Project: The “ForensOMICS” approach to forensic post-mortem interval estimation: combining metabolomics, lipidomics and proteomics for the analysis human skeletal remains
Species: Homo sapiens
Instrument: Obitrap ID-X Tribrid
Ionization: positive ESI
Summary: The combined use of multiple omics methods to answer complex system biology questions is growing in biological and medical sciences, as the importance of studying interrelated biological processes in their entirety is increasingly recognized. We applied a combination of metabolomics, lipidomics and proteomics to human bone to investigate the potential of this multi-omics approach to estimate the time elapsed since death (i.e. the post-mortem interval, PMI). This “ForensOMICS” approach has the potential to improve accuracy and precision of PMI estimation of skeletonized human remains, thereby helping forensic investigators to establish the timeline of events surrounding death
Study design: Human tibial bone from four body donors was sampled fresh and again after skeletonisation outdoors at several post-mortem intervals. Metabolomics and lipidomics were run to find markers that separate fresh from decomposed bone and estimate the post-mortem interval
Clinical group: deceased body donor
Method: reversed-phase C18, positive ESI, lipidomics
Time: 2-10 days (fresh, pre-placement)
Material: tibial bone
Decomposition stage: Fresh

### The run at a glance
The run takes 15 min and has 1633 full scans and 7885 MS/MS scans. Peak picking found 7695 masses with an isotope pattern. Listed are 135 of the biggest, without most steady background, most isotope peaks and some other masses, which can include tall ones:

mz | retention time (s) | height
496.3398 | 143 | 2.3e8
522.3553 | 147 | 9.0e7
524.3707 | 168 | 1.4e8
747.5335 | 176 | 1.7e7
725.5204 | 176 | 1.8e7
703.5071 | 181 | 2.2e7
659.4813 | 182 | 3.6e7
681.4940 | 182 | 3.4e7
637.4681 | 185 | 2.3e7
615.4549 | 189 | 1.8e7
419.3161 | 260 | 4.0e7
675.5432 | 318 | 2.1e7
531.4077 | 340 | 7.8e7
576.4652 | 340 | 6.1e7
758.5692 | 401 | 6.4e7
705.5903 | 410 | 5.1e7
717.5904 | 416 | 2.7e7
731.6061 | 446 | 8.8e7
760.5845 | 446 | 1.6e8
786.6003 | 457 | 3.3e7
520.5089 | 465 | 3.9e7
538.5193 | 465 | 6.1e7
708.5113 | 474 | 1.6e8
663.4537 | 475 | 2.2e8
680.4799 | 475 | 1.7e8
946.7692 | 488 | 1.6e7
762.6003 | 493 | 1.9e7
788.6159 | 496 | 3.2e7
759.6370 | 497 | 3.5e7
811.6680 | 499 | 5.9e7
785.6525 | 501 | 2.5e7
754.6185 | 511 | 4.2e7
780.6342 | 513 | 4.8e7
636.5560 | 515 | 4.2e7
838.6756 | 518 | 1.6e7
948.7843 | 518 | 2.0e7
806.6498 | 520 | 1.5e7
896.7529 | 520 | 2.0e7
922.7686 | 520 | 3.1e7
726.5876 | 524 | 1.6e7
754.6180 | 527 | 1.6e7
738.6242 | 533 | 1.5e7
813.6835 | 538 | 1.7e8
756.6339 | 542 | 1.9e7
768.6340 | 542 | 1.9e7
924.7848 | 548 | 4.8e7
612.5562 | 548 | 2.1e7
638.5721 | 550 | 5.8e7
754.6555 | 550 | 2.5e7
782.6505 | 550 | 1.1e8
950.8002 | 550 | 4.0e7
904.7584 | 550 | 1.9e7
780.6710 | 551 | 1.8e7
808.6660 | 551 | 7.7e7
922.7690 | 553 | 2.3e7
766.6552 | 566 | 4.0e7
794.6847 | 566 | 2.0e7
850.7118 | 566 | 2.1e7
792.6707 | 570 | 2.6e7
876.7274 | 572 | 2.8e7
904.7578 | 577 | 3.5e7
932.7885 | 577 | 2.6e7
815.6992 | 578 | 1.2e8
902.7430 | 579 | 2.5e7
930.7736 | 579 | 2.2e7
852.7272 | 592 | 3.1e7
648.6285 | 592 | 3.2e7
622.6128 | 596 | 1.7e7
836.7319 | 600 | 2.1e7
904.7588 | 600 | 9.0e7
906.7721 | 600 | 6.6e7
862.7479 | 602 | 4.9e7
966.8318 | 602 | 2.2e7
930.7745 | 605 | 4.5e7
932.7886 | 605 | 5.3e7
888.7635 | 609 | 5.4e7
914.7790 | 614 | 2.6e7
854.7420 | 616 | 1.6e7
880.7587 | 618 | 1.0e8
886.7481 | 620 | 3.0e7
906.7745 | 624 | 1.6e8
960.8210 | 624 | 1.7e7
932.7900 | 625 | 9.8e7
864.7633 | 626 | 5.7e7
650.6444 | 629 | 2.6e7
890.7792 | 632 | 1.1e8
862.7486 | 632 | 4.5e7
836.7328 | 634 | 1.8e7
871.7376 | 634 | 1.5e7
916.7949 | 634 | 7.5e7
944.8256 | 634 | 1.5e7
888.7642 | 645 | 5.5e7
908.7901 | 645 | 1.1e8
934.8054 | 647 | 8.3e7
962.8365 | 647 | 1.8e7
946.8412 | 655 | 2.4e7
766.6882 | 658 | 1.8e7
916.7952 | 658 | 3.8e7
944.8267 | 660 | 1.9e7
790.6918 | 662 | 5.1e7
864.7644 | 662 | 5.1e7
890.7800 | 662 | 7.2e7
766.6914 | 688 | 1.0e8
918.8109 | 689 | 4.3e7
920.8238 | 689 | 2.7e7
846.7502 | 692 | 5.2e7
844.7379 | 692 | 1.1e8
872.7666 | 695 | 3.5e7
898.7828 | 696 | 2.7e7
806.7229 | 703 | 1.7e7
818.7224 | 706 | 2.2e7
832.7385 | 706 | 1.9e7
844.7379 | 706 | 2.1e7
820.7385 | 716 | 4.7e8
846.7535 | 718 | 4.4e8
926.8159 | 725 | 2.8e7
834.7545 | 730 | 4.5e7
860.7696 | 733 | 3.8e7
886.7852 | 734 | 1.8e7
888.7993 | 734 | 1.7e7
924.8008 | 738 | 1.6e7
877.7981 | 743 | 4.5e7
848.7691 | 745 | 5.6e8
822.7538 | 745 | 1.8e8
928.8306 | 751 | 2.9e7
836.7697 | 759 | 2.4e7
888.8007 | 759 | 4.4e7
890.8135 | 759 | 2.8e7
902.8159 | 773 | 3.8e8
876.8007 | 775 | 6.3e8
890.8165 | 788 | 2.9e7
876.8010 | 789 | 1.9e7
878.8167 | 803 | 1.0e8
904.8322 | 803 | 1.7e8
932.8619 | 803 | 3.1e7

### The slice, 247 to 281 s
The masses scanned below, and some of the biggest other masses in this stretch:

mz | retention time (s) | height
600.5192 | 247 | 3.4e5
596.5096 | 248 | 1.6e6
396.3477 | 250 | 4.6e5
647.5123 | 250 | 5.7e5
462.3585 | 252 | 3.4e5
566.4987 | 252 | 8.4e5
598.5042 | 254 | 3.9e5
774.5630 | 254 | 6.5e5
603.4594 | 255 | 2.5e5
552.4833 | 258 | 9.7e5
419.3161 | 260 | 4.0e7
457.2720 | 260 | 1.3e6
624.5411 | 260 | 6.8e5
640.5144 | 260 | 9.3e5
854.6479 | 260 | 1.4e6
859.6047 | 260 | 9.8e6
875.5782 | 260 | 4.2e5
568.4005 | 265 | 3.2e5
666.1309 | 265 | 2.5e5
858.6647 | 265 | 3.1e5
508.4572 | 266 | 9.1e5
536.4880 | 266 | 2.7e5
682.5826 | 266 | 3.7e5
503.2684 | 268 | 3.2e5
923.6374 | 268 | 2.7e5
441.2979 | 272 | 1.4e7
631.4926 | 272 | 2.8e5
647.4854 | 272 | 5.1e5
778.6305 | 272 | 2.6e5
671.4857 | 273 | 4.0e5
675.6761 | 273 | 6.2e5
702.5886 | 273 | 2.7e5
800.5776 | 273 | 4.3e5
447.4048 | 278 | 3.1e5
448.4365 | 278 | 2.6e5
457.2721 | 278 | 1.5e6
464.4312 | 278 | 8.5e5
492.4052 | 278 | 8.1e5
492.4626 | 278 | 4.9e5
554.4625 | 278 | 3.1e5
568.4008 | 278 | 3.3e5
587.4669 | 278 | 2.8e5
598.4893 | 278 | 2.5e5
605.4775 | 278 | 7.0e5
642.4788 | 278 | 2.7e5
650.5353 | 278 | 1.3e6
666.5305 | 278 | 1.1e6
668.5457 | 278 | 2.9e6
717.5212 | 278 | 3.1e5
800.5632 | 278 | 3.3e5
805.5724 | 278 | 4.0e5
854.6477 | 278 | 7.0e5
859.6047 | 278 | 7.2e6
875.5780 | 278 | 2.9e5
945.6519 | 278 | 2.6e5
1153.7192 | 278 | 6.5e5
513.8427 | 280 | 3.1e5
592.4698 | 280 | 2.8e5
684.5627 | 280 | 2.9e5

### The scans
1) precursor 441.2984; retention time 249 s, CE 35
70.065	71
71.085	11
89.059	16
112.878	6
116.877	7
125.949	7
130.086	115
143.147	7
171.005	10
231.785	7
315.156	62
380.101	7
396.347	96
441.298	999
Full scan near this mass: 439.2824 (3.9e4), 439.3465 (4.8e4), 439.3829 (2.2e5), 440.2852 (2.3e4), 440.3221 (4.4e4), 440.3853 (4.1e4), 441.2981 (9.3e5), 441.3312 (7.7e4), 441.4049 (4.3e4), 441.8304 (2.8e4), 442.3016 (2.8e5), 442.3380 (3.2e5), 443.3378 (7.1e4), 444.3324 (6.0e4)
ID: Small ions: 130.086 C6H12NO2+, 89.059 C4H9O2+, 71.085 C5H11+, 70.065 C4H8N+.

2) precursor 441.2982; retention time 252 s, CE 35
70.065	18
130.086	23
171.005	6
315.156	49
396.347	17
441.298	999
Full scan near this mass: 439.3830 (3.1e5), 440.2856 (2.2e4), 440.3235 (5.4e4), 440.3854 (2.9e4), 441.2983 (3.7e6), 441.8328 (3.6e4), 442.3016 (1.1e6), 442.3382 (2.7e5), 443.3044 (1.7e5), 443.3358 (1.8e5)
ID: Small ions: 130.086 C6H12NO2+, 70.065 C4H8N+.

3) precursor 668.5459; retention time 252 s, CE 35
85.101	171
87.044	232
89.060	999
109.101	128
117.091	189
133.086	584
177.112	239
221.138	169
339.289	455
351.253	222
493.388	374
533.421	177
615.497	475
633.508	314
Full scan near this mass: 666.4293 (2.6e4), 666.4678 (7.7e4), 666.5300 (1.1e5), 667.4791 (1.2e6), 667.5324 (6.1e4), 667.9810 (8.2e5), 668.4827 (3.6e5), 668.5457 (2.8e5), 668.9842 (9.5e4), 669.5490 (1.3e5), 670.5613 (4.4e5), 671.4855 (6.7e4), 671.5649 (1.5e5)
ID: Best ion formula, uncertain: C39H74NO7+. The spectrum may be mixed.
Peak assignments: 633.508: C39H69O6+ (H2O + NH3 lost) | 615.497: C39H67O5+ (2 H2O + NH3 lost) | 493.388: C30H53O5+ | 351.253: C21H35O4+ | 339.289: C21H39O3+ | 117.091: C6H13O2+ | 109.101: C8H13+ | 87.044: C4H7O2+ | 85.101: C6H13+

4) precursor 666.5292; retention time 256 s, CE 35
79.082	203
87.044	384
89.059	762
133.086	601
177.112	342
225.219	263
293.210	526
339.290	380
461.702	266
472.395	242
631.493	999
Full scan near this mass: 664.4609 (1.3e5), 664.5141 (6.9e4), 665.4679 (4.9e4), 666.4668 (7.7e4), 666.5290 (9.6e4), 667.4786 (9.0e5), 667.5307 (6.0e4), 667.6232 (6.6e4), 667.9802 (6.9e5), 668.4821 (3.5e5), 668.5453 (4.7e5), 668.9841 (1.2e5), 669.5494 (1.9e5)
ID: Best ion formula, uncertain: C39H72NO7+. This scan alone may not settle the call.
Peak assignments: 631.493: C39H67O6+ (H2O + NH3 lost) | 339.290: C24H37N+• | 293.210: C18H29O3+ | 87.044: C4H7O2+

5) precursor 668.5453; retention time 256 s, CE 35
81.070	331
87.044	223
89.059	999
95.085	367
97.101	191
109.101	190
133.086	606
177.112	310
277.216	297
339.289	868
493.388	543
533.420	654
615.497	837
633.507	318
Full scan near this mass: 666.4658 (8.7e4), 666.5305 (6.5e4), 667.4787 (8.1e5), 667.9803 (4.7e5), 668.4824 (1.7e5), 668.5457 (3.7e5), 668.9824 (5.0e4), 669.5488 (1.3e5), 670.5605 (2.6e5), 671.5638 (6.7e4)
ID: Likely formula C39H70O7 ([M+NH4]+, ion C39H74NO7+). This scan alone may not settle the call. The spectrum may be mixed.
Peak assignments: 633.507: C39H69O6+ (H2O + NH3 lost) | 615.497: C39H67O5+ (2 H2O + NH3 lost) | 493.388: C30H53O5+ | 339.289: C21H39O3+ | 277.216: C18H29O2+ | 109.101: C8H13+ | 97.101: C7H13+ | 95.085: C7H11+ | 87.044: C4H7O2+ | 81.070: C6H9+

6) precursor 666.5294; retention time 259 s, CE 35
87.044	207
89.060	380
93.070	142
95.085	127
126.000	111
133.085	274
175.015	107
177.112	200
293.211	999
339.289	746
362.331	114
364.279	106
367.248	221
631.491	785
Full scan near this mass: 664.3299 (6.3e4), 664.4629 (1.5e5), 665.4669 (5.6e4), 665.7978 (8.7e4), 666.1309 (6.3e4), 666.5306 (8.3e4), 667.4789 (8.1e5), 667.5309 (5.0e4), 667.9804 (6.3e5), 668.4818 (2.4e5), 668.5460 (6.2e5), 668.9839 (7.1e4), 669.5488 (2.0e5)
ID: Likely formula C39H68O7 ([M+NH4]+, ion C39H72NO7+). This scan alone may not settle the call.
Peak assignments: 631.491: C39H67O6+ (H2O + NH3 lost) | 367.248: C21H35O5+ | 339.289: C21H39O3+ | 293.211: C18H29O3+ | 95.085: C7H11+ | 93.070: C7H9+ | 87.044: C4H7O2+

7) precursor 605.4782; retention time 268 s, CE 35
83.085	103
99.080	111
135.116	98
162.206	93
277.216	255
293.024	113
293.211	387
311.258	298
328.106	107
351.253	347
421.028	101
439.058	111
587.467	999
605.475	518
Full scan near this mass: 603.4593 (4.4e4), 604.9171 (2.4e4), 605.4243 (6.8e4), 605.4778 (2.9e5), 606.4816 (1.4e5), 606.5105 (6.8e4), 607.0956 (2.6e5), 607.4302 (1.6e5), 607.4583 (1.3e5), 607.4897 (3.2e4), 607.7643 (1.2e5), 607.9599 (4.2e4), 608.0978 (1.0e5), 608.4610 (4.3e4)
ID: Best ion formula, uncertain: C37H65O6+.
Peak assignments: 605.475: precursor | 587.467: C37H63O5+ (H2O lost) | 351.253: C21H35O4+ | 311.258: C19H35O3+ | 293.211: C18H29O3+ | 277.216: C18H29O2+ | 135.116: C10H15+ | 99.080: C6H11O+ | 83.085: C6H11+

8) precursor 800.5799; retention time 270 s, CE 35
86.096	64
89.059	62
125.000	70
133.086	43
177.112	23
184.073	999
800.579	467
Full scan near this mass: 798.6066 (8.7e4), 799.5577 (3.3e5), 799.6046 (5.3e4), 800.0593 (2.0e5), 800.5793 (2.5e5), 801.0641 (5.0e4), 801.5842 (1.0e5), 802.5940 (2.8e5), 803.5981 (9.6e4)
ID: Best ion formula, uncertain: C44H83NO9P+. Class: Glycerophospholipids. The spectrum may be mixed.
Peak assignments: 800.579: precursor | 184.073: C5H15NO4P+ | 125.000: C2H6O4P+ | 86.096: C5H12N+

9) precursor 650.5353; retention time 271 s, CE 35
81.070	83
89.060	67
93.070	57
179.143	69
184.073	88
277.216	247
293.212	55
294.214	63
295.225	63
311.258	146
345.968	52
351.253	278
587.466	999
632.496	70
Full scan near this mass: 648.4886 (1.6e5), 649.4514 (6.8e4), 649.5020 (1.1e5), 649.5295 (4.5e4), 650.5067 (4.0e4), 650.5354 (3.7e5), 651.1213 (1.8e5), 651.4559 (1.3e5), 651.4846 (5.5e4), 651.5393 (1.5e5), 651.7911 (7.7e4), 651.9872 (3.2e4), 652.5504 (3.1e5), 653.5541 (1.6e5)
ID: Likely formula C39H68O6 ([M+NH4]+, ion C39H72NO6+).
Peak assignments: 587.466: C37H63O5+ | 351.253: C21H35O4+ | 311.258: C19H35O3+ | 295.225: C18H31O3+ | 293.212: C18H29O3+ | 277.216: C18H29O2+ | 179.143: C12H19O+ | 93.070: C7H9+ | 81.070: C6H9+

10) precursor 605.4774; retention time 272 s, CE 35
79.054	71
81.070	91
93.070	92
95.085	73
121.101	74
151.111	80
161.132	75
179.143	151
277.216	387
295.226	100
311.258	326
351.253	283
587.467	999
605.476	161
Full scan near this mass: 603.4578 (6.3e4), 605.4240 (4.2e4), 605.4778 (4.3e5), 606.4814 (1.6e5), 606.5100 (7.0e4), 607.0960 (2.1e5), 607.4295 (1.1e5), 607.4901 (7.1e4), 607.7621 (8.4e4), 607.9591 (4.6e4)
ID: Ion formula C37H65O6+; adduct and structure open. Class: Glycerolipids.
Peak assignments: 605.476: precursor | 587.467: C37H63O5+ (H2O lost) | 351.253: C21H35O4+ | 311.258: C19H35O3+ | 295.226: C18H31O3+ | 277.216: C18H29O2+ | 179.143: C12H19O+ | 161.132: C12H17+ | 151.111: C10H15O+ | 121.101: C9H13+ | 95.085: C7H11+ | 93.070: C7H9+ | 81.070: C6H9+ | 79.054: C6H7+

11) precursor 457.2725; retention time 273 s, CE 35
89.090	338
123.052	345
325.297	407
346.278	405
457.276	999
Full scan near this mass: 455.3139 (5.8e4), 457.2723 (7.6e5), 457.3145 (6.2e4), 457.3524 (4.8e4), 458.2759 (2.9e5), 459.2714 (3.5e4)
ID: Best ion formula, uncertain: C26H42KO4+. Another ion of the same compound would help confirm this.

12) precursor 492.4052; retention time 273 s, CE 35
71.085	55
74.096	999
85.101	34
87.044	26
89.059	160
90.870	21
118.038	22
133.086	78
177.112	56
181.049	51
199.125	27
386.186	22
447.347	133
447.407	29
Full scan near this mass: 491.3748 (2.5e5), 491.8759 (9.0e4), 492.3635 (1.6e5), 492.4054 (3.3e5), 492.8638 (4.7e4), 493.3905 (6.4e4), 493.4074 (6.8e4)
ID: Best ion formula, uncertain: C30H54NO4+. This spectrum alone may not be enough to confirm it.
Peak assignments: 447.347: C28H47O4+ (C2H7N lost) | 181.049: C9H9O4+ | 71.085: C5H11+

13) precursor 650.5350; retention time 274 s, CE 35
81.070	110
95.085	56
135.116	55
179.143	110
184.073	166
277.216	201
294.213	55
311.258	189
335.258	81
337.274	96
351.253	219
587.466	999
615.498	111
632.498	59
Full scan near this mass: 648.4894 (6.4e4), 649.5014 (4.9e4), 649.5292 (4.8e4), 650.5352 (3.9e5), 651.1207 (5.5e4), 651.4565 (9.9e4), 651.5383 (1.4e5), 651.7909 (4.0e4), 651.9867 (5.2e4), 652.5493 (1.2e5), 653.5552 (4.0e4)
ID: Likely formula C39H68O6 ([M+NH4]+, ion C39H72NO6+). Class: Glycerolipids.
Peak assignments: 615.498: C39H67O5+ (H2O + NH3 lost) | 587.466: C37H63O5+ | 351.253: C21H35O4+ | 337.274: C21H37O3+ | 335.258: C21H35O3+ | 311.258: C19H35O3+ | 277.216: C18H29O2+ | 179.143: C12H19O+ | 135.116: C10H15+ | 95.085: C7H11+ | 81.070: C6H9+

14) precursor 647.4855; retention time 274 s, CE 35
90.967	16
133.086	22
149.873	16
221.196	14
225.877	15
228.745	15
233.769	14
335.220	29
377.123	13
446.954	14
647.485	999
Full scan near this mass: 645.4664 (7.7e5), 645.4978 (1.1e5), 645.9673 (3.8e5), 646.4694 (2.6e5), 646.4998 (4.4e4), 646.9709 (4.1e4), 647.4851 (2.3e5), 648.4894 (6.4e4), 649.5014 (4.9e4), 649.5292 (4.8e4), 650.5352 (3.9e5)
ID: Best ion formula, uncertain: C37H68NaO7+. This scan alone may not settle the call.

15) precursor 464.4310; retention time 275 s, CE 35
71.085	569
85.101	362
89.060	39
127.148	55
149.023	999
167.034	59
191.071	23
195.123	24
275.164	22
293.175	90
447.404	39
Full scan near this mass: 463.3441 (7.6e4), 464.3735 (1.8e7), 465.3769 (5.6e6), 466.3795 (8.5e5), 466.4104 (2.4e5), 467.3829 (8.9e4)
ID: Ion formula C26H58NO5+; adduct and structure open. This scan alone may not settle the call. The spectrum may be mixed.

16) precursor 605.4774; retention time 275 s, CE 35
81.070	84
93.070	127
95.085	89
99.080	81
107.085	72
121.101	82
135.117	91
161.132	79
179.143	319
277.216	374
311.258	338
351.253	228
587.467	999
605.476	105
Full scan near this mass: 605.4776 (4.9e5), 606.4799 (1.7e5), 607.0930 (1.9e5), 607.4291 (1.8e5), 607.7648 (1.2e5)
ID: Ion formula C37H65O6+; adduct and structure open. Class: Glycerolipids.
Peak assignments: 605.476: precursor | 587.467: C37H63O5+ (H2O lost) | 351.253: C21H35O4+ | 311.258: C19H35O3+ | 277.216: C18H29O2+ | 179.143: C12H19O+ | 161.132: C12H17+ | 135.117: C10H15+ | 121.101: C9H13+ | 107.085: C8H11+ | 99.080: C6H11O+ | 95.085: C7H11+ | 93.070: C7H9+ | 81.070: C6H9+

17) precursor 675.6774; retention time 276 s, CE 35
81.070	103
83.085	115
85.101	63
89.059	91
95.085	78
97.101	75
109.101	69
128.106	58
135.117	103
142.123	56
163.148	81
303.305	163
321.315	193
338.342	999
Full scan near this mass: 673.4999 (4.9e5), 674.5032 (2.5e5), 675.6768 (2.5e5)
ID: Ion formula C44H87N2O2+; adduct and structure open. This scan alone may not settle the call.
Peak assignments: 338.342: C22H44NO+ | 321.315: C22H41O+ | 303.305: C22H39+ | 163.148: C12H19+ | 142.123: C8H16NO+ | 135.117: C10H15+ | 128.106: C7H14NO+ | 109.101: C8H13+ | 97.101: C7H13+ | 95.085: C7H11+ | 85.101: C6H13+ | 83.085: C6H11+ | 81.070: C6H9+

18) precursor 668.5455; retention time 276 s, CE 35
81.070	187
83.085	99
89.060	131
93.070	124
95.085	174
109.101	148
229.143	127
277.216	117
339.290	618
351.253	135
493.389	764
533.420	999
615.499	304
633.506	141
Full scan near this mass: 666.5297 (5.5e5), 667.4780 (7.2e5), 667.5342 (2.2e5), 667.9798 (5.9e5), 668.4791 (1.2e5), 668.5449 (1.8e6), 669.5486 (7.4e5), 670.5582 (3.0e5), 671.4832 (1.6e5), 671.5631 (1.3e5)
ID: Best ion formula, uncertain: C39H74NO7+. This scan alone may not settle the call.
Peak assignments: 633.506: C39H69O6+ (H2O + NH3 lost) | 615.499: C39H67O5+ (2 H2O + NH3 lost) | 493.389: C30H53O5+ | 351.253: C21H35O4+ | 339.290: C21H39O3+ | 277.216: C18H29O2+ | 229.143: C12H21O4+ | 109.101: C8H13+ | 95.085: C7H11+ | 93.070: C7H9+ | 83.085: C6H11+ | 81.070: C6H9+

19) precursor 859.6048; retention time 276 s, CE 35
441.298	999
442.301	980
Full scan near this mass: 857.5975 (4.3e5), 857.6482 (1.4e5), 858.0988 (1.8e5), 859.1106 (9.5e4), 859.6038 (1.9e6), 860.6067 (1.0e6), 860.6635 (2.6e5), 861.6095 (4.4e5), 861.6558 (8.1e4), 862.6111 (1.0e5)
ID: Appears at about the same time as scan 11, and the two masses fit one molecule, C26H42O4, as [M+K]+ there and [2M+Na]+ here. The ion is then C52H84NaO8+.

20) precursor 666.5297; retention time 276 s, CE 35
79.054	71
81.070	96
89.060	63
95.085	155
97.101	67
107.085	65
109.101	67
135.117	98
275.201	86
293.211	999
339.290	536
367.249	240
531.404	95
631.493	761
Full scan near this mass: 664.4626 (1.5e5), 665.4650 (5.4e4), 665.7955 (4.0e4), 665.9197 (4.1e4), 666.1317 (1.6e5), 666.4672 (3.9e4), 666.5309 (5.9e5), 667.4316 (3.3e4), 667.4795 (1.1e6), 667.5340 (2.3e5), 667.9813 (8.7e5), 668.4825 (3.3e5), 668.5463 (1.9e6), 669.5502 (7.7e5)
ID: Likely formula C39H68O7 ([M+NH4]+, ion C39H72NO7+).
Peak assignments: 631.493: C39H67O6+ (H2O + NH3 lost) | 339.290: C21H39O3+ | 293.211: C18H29O3+ | 275.201: C18H27O2+ | 135.117: C10H15+ | 109.101: C8H13+ | 107.085: C8H11+ | 97.101: C7H13+ | 95.085: C7H11+ | 81.070: C6H9+ | 79.054: C6H7+

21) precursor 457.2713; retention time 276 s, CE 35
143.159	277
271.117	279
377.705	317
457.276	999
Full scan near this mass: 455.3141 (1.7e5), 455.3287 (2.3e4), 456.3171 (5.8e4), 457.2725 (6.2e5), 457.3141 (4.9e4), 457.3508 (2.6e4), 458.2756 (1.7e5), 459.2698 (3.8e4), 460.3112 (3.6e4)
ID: Ion formula C26H42KO4+; adduct and structure open. Another ion of the same compound would help confirm this.

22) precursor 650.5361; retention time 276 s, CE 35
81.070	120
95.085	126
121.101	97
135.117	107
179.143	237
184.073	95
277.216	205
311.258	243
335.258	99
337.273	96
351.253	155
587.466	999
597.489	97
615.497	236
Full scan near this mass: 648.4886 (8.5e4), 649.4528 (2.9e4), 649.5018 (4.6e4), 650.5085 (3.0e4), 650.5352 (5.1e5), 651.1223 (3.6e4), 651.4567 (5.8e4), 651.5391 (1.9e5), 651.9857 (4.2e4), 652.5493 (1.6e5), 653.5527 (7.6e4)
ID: Likely formula C39H68O6 ([M+NH4]+, ion C39H72NO6+). Class: Glycerolipids.
Peak assignments: 615.497: C39H67O5+ (H2O + NH3 lost) | 587.466: C37H63O5+ | 351.253: C21H35O4+ | 337.273: C21H37O3+ | 335.258: C21H35O3+ | 311.258: C19H35O3+ | 277.216: C18H29O2+ | 179.143: C12H19O+ | 135.117: C10H15+ | 121.101: C9H13+ | 95.085: C7H11+ | 81.070: C6H9+

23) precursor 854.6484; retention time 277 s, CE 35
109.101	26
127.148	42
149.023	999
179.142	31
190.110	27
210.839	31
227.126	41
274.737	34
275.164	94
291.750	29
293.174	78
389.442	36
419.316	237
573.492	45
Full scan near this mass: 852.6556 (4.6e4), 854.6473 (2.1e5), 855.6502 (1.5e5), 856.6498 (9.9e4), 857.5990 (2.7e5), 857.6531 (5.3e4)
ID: [2M+NH4]+ of C26H42O4; a weak lead is Diisononyl phthalate, CC(C)CCCCCCOC(=O)c1ccccc1C(=O)OCCCCCCC(C)C or something close to it. Another ion of the same compound would help confirm this.
Peak assignments: 419.316: C26H43O4+ | 293.174: C17H25O4+ | 275.164: C17H23O3+ | 227.126: C12H19O4+ | 149.023: C8H5O3+ | 127.148: C9H19+

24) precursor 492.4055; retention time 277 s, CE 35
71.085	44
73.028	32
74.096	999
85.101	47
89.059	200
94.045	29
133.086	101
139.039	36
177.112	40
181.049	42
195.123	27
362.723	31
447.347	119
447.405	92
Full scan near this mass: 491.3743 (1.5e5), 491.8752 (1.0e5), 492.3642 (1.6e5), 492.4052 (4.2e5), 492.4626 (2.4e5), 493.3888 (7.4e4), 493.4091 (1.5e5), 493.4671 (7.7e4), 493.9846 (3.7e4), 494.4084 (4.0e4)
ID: Small ions: 133.086 C6H13O3+, 89.059 C4H9O2+, 74.096 C4H12N+. The spectrum may be mixed.

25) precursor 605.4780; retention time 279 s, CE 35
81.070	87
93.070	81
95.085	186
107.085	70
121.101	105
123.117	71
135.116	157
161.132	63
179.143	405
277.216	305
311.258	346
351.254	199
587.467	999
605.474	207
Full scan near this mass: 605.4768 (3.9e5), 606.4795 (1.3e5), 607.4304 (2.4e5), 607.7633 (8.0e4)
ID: Ion formula C37H65O6+; adduct and structure open. Class: Glycerolipids.
Peak assignments: 605.474: precursor | 587.467: C37H63O5+ (H2O lost) | 311.258: C19H35O3+ | 277.216: C18H29O2+ | 179.143: C12H19O+ | 161.132: C12H17+ | 135.116: C10H15+ | 123.117: C9H15+ | 121.101: C9H13+ | 107.085: C8H11+ | 95.085: C7H11+ | 93.070: C7H9+ | 81.070: C6H9+

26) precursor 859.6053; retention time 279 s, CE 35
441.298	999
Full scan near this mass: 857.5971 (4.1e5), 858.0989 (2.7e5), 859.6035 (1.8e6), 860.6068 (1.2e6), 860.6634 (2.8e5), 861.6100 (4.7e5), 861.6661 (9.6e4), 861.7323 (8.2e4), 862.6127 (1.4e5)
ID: Comes out with scan 23, and together they fit one molecule, C26H42O4, as [2M+NH4]+ there and [2M+Na]+ here. That would make the ion C52H84NaO8+.

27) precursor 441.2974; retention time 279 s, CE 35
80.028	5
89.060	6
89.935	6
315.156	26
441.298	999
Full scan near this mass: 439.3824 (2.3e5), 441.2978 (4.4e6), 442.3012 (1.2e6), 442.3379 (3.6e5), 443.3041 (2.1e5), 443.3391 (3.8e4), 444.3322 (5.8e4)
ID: Ion formula C26H42NaO4+; adduct and structure open. Class: Benzene and substituted derivatives. May be an in-source fragment.
Peak assignments: 441.298: precursor | 315.156: C17H24NaO4+

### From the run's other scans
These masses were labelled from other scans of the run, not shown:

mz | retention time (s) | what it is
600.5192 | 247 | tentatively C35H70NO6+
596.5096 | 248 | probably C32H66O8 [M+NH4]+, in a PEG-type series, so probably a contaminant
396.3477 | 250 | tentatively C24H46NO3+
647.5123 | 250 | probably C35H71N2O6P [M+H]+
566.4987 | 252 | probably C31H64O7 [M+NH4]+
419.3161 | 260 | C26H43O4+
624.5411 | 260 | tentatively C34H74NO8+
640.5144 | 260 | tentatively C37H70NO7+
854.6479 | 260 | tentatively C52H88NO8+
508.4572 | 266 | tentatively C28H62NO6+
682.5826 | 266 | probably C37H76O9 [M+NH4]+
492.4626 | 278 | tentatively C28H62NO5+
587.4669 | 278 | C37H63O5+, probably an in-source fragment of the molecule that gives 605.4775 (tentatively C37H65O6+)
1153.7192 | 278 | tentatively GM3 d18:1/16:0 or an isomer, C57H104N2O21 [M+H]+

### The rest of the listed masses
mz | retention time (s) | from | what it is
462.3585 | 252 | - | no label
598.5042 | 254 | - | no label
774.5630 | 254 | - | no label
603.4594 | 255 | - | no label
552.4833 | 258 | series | likely an ethoxylated polymer, in a series 44.026 Da apart in neutral mass
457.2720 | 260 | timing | probably [M+K]+ of the molecule that gives 419.3161 (C26H42O4)
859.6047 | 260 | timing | probably [2M+Na]+ of the molecule that gives 419.3161 (C26H42O4)
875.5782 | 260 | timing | probably [2M+K]+ of the molecule that gives 419.3161 (C26H42O4)
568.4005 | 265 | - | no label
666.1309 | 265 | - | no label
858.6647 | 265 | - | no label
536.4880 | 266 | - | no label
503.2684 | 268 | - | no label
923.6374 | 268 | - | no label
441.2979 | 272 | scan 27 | C26H42NaO4+, which with 457.2721 fits [M+Na]+ of C26H42O4
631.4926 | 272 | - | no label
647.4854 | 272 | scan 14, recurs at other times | tentatively C37H68NaO7+ (perhaps background, or a peak's tail)
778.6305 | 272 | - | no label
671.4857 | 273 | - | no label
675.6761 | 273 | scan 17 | probably C44H87N2O2+
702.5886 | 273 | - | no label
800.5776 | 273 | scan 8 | tentatively C44H83NO9P+ (the spectrum may be mixed)
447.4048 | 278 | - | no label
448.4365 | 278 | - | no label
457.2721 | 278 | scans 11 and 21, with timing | probably [M+K]+ of the molecule that gives 441.2979 (C26H42O4)
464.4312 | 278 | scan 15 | probably C26H58NO5+ (the spectrum may be mixed)
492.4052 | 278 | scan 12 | tentatively C30H54NO4+
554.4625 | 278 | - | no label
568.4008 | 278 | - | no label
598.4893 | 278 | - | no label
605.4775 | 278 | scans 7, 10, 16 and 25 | tentatively C37H65O6+
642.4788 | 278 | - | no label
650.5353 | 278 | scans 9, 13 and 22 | probably C39H68O6 [M+NH4]+
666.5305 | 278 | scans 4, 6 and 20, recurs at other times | probably C39H68O7 [M+NH4]+ (perhaps background, or a peak's tail)
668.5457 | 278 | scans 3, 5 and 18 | probably C39H70O7 [M+NH4]+ (the spectrum may be mixed)
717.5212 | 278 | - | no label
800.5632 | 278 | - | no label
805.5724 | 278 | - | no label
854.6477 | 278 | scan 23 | tentatively Diisononyl phthalate or an isomer, C26H42O4 [2M+NH4]+, usually a lab contaminant
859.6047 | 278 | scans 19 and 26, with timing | probably [2M+Na]+ of the molecule that gives 854.6477 (tentatively Diisononyl phthalate or an isomer), usually a lab contaminant
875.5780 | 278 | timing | probably [2M+K]+ of the molecule that gives 854.6477 (tentatively Diisononyl phthalate or an isomer), usually a lab contaminant
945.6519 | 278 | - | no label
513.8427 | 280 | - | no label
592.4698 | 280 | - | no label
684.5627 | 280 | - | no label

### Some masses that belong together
- At 260 s, 4 masses probably come from one molecule, C26H42O4: 419.3161 [M+H]+, 457.2720 [M+K]+, 859.6047 [2M+Na]+ and 875.5782 [2M+K]+.
- At 272 s, 2 masses probably come from one molecule, C26H42O4: 441.2979 [M+Na]+ and 457.2721 [M+K]+.
- At 278 s, 3 masses probably come from one molecule, tentatively Diisononyl phthalate or an isomer (C26H42O4), usually a lab contaminant: 854.6477 [2M+NH4]+, 859.6047 [2M+Na]+ and 875.5780 [2M+K]+.